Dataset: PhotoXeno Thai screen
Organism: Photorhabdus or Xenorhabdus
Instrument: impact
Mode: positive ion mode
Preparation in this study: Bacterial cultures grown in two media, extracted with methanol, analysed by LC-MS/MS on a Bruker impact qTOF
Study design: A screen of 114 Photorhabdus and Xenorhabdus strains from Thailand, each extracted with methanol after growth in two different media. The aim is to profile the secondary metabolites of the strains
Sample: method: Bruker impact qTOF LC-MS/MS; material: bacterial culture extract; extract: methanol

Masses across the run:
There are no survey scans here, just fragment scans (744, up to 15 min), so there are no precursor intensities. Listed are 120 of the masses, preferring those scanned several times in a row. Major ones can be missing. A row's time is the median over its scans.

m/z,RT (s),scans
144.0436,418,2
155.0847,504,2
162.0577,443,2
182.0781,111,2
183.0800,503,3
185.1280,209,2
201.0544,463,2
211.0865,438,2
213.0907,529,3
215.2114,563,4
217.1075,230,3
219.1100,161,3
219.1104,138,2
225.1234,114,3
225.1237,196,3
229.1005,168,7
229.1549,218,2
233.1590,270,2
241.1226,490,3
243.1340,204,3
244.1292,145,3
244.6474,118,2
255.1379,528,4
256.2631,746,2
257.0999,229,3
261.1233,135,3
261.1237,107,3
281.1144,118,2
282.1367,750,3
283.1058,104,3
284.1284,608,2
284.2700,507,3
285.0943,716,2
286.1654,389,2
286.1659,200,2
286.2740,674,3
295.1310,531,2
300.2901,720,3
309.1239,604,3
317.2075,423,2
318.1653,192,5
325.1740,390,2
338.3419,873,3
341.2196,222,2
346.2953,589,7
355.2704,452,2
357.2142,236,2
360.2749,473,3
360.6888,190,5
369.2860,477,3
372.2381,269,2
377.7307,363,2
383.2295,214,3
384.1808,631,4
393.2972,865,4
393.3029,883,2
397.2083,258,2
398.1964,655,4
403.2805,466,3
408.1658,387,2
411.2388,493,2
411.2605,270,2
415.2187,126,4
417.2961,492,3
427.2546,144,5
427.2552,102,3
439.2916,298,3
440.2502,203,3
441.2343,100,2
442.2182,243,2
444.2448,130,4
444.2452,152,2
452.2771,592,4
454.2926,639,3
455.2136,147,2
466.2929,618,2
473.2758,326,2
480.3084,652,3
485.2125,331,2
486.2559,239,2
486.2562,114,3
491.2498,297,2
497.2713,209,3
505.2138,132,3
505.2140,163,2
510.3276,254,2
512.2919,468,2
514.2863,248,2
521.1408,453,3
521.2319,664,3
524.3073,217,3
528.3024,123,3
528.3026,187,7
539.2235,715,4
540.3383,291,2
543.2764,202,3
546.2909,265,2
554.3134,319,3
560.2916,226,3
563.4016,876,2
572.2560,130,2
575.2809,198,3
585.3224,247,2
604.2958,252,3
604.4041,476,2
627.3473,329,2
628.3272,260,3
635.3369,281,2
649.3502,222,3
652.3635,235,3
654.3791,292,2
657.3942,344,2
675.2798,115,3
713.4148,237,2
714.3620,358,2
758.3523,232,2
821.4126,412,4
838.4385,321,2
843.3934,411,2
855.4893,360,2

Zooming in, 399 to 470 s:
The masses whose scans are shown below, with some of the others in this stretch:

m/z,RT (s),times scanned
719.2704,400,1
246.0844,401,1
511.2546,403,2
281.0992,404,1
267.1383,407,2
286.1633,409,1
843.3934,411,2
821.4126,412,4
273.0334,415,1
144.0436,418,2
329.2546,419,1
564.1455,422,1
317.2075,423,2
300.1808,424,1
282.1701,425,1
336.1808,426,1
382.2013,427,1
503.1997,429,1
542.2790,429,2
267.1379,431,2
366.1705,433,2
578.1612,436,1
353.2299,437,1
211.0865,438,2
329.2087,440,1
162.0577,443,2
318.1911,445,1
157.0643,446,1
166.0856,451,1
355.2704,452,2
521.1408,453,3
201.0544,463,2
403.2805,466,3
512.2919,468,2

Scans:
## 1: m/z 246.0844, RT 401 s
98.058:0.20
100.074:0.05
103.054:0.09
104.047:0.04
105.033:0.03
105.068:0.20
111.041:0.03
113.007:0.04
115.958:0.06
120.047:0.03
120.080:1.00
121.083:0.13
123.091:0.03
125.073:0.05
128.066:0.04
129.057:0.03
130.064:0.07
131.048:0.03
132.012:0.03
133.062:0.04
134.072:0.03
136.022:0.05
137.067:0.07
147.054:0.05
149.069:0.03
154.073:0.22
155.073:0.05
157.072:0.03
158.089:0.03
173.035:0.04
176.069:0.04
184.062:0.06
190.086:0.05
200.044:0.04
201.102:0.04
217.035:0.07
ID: Tentative formulas, best first: C12H12N3O3+, score 0.18.

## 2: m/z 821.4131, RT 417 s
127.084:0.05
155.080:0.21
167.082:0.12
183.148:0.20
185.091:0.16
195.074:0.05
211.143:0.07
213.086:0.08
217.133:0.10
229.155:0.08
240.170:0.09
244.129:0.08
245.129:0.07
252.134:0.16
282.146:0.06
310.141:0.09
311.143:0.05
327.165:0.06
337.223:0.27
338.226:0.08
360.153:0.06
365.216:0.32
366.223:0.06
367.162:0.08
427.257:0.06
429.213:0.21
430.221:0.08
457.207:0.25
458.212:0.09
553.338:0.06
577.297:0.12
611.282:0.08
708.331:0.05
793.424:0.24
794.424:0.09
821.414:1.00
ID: Ion C41H57N8O10+, likely [M+H]+ of C41H56N8O10; structure open.
Fragment ions: 155.080: C7H11N2O2+; 167.082: C8H11N2O2+; 183.148: C10H19N2O+; 185.091: C8H13N2O3+; 211.143: C11H19N2O2+; 217.133: C13H17N2O+; 240.170: C12H22N3O2+; 793.424: C40H57N8O9+ loss of CO; 821.414: C41H57N8O10+ precursor

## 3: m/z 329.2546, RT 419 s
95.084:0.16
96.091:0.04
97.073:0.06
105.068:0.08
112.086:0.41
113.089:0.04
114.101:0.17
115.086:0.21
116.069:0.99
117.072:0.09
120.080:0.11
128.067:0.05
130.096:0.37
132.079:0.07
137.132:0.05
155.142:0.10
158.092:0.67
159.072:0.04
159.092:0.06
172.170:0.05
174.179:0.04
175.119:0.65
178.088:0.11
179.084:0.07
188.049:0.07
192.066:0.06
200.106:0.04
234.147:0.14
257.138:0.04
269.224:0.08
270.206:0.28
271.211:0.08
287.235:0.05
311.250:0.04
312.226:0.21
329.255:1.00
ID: Formula C16H32N4O3, ion [M+H]+. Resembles C10:0 N-Acyl Arginine (CCCCCCCCCC(=O)NC(CCCN=C(N)N)C(=O)O) but not peak for peak; possibly an isomer.
Fragment ions: 95.084: C7H11+; 112.086: C5H10N3+; 114.101: C5H12N3+; 115.086: C5H11N2O+; 116.069: C5H10NO2+; 130.096: C5H12N3O+ loss of C11H21NO2; 137.132: C10H17+ loss of C6H16N4O3; 155.142: C10H19O+ loss of C6H14N4O2; 158.092: C6H12N3O2+ loss of C10H21NO; 159.092: C10H11N2+; 172.170: C10H22NO+ loss of C6H11N3O2; 175.119: C6H15N4O2+ loss of C10H18O; 269.224: C15H29N2O2+ loss of CH4N2O; 270.206: C15H28NO3+ loss of CH5N3; 312.226: C16H30N3O3+ loss of NH3; 329.255: C16H33N4O3+ precursor

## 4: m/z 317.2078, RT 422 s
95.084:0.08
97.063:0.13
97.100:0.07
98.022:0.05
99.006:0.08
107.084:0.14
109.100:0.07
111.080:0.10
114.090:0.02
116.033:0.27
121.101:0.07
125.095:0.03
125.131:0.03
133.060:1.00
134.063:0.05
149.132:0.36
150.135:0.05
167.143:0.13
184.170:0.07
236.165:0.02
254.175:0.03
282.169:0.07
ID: Small ions: 116.033 C4H6NO3+, 97.100 C7H13+. Tentative formulas, best first: C15H29N2O5+, score 0.41. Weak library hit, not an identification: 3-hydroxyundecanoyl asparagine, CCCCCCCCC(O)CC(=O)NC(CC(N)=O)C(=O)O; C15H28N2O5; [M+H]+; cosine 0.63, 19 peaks.

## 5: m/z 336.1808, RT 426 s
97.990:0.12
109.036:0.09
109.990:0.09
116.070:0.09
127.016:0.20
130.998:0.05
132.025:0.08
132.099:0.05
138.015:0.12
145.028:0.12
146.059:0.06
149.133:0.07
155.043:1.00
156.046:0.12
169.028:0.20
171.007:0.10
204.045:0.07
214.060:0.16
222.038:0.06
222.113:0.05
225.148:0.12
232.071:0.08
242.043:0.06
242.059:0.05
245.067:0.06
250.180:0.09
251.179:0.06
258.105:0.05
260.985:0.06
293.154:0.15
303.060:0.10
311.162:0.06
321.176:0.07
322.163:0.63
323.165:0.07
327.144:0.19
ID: Small ions: 149.133 C11H17+, 116.070 C5H10NO2+.

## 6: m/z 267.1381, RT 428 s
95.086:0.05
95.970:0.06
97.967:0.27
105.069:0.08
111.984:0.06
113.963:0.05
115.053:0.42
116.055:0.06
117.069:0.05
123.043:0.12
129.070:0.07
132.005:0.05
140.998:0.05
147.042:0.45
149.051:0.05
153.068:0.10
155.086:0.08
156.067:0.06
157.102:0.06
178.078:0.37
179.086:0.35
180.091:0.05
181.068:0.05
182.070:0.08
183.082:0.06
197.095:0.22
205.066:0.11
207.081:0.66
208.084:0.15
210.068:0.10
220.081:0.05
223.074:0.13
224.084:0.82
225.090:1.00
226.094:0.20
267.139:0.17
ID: Likely calcium adduct ion: CaC15H24Na+.

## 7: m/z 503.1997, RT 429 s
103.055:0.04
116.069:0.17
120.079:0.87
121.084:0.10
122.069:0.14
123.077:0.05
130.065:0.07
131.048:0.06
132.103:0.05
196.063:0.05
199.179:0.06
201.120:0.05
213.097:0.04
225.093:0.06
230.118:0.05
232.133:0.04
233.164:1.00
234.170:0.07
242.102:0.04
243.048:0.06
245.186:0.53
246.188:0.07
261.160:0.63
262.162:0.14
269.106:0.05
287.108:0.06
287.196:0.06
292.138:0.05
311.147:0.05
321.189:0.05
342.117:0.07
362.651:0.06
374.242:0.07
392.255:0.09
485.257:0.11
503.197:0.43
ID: Small ions: 132.103 C6H14NO2+, 116.069 C5H10NO2+. Tentative formulas, best first: C25H31N2O9+, score 0.12.

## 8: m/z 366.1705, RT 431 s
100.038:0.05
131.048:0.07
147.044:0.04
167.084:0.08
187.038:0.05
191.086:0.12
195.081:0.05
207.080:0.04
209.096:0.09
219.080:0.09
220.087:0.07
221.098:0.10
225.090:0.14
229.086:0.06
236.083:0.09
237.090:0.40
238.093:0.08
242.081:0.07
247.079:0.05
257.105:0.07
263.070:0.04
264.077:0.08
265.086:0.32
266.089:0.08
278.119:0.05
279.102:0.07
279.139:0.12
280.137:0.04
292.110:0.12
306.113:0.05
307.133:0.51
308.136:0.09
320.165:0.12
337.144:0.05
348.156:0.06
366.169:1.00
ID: Ion formula probably C22H24NO4+.
Fragment ions: 100.038: C4H6NO2+; 131.048: C9H7O+; 147.044: C9H7O2+; 167.084: C13H11+ loss of C9H13NO4; 187.038: C11H7O3+ loss of C11H17NO; 191.086: C15H11+ loss of C7H13NO4; 195.081: C14H11O+ loss of C8H13NO3; 207.080: C15H11O+ loss of C7H13NO3; 209.096: C15H13O+ loss of C7H11NO3; 219.080: C16H11O+ loss of C6H13NO3; 225.090: C15H13O2+ loss of C7H11NO2; 229.086: C14H13O3+ loss of C8H11NO; 237.090: C16H13O2+ loss of C6H11NO2; 242.081: C14H12NO3+ loss of C8H12O; 263.070: C17H11O3+ loss of C5H13NO; 265.086: C17H13O3+ loss of C5H11NO; 278.119: C18H16NO2+ loss of C4H8O2; 279.139: C19H19O2+ loss of C3H5NO2; 306.113: C19H16NO3+ loss of C3H8O; 307.133: C20H19O3+ loss of C2H5NO; 320.165: C21H22NO2+ loss of CH2O2; 337.144: C21H21O4+ loss of CH3N; 348.156: C22H22NO3+ loss of H2O; 366.169: C22H24NO4+ precursor

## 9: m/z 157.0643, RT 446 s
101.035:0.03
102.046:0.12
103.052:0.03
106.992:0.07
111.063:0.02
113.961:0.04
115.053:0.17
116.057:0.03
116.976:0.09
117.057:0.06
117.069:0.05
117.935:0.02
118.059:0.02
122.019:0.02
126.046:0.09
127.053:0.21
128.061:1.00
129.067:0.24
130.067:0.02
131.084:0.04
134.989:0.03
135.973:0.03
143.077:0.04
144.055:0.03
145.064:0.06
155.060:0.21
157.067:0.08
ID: The ion is C11H9O+.
Fragment ions: 115.053: C9H7+ loss of C2H2O; 127.053: C10H7+ loss of CH2O

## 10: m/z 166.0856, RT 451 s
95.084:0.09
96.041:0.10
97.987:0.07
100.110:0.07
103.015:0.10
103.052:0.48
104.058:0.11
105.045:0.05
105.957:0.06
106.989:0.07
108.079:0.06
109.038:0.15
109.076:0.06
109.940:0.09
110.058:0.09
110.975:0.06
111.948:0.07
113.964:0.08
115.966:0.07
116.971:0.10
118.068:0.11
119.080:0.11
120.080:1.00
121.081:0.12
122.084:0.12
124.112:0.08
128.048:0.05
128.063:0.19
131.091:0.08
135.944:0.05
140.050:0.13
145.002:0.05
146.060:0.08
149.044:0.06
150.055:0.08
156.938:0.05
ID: Ion C9H12NO2+, likely [M+H]+ of C9H11NO2; structure open.
Fragment ions: 95.084: C7H11+ loss of C2HNO2; 103.052: C8H7+ loss of CH5NO2; 108.079: C7H10N+ loss of C2H2O2; 110.058: C6H8NO+ loss of C3H4O; 150.055: C8H8NO2+ loss of CH4
Candidates for C9H11NO2 [M+H]+, with the chance of each: Phenylalanine, NC(Cc1ccccc1)C(=O)O (26%); something else (74%)

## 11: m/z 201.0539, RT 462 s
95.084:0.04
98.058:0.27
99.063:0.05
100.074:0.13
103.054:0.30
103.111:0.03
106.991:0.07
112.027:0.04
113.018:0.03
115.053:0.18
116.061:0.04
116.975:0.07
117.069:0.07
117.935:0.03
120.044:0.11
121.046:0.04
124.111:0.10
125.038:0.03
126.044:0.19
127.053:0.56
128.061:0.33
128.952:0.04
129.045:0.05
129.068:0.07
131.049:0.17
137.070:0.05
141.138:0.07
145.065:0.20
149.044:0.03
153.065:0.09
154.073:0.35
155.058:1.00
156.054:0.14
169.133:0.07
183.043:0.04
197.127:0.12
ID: Precursor loses C2H2O3 to 127.053, C3H2O3 to 115.053.

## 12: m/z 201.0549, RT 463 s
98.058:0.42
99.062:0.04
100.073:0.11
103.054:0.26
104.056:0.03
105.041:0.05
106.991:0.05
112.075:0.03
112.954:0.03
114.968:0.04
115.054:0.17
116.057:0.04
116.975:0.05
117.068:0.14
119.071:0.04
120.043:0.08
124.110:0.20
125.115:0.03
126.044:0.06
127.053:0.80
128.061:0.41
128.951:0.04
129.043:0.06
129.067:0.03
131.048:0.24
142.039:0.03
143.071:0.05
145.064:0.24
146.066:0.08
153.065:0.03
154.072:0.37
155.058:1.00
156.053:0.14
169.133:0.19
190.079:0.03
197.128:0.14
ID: Precursor loses C2H2O3 to 127.053, C3H2O3 to 115.054.

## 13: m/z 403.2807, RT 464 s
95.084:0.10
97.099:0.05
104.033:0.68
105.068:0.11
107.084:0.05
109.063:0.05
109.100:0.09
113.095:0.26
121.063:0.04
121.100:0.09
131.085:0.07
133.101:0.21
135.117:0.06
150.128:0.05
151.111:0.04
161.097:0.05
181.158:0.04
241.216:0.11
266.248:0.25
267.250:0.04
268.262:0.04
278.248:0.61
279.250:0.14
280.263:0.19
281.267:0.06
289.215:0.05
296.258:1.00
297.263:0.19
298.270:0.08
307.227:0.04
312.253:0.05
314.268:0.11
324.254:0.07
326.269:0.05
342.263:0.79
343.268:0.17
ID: Small ions: 135.117 C10H15+, 104.033 C3H6NO3+.

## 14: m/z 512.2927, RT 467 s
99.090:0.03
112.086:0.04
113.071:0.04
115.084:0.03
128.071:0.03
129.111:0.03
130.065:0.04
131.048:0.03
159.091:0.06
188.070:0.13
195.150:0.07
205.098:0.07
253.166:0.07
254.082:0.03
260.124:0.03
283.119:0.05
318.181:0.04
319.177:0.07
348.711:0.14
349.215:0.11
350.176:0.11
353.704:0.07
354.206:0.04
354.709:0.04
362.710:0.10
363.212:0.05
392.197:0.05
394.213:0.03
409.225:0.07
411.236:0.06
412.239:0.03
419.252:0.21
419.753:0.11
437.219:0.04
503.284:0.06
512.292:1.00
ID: Small ions: 115.084 C5H11N2O+, 113.071 C5H9N2O+, 99.090 C5H11N2+.

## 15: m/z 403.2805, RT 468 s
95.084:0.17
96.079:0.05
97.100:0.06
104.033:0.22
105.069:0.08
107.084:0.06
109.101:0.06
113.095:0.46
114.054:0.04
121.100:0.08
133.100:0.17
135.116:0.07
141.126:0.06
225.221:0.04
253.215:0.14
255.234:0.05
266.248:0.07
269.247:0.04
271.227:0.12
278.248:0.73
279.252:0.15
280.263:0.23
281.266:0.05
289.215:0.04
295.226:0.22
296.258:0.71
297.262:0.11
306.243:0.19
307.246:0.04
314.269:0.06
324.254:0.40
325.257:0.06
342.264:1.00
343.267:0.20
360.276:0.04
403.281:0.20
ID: Small ions: 104.033 C3H6NO3+, 97.100 C7H13+. Tentative formulas, best first: C20H39N2O6+, score 0.08.

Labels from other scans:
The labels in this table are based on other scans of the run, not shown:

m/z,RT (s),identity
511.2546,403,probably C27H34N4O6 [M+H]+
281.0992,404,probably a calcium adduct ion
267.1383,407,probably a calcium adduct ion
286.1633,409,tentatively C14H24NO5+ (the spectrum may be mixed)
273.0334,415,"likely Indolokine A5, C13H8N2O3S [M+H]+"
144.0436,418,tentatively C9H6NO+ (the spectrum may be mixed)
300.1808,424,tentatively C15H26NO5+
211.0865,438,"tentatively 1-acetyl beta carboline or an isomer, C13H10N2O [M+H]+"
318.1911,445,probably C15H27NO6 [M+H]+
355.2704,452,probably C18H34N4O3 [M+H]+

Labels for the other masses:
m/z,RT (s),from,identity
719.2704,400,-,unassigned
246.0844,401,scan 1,unassigned
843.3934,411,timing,probably [M+Na]+ of the molecule that gives 821.4126 (C41H56N8O10)
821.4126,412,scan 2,probably C41H56N8O10 [M+H]+
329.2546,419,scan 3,"tentatively C10:0 N-Acyl Arginine or an isomer, C16H32N4O3 [M+H]+"
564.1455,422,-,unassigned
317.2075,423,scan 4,unassigned
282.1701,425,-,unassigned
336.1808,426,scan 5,unassigned
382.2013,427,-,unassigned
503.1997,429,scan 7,unassigned
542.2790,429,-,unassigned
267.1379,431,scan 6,probably a calcium adduct ion
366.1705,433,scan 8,tentatively C22H24NO4+
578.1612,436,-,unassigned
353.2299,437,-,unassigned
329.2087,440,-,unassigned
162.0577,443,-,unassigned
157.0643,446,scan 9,C11H9O+
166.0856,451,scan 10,probably C9H11NO2 [M+H]+
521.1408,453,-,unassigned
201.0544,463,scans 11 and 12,unassigned
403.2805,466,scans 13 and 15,unassigned
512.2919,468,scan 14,unassigned

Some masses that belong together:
- At 412 s, 2 masses probably come from one molecule, C41H56N8O10: 821.4126 [M+H]+ and 843.3934 [M+Na]+.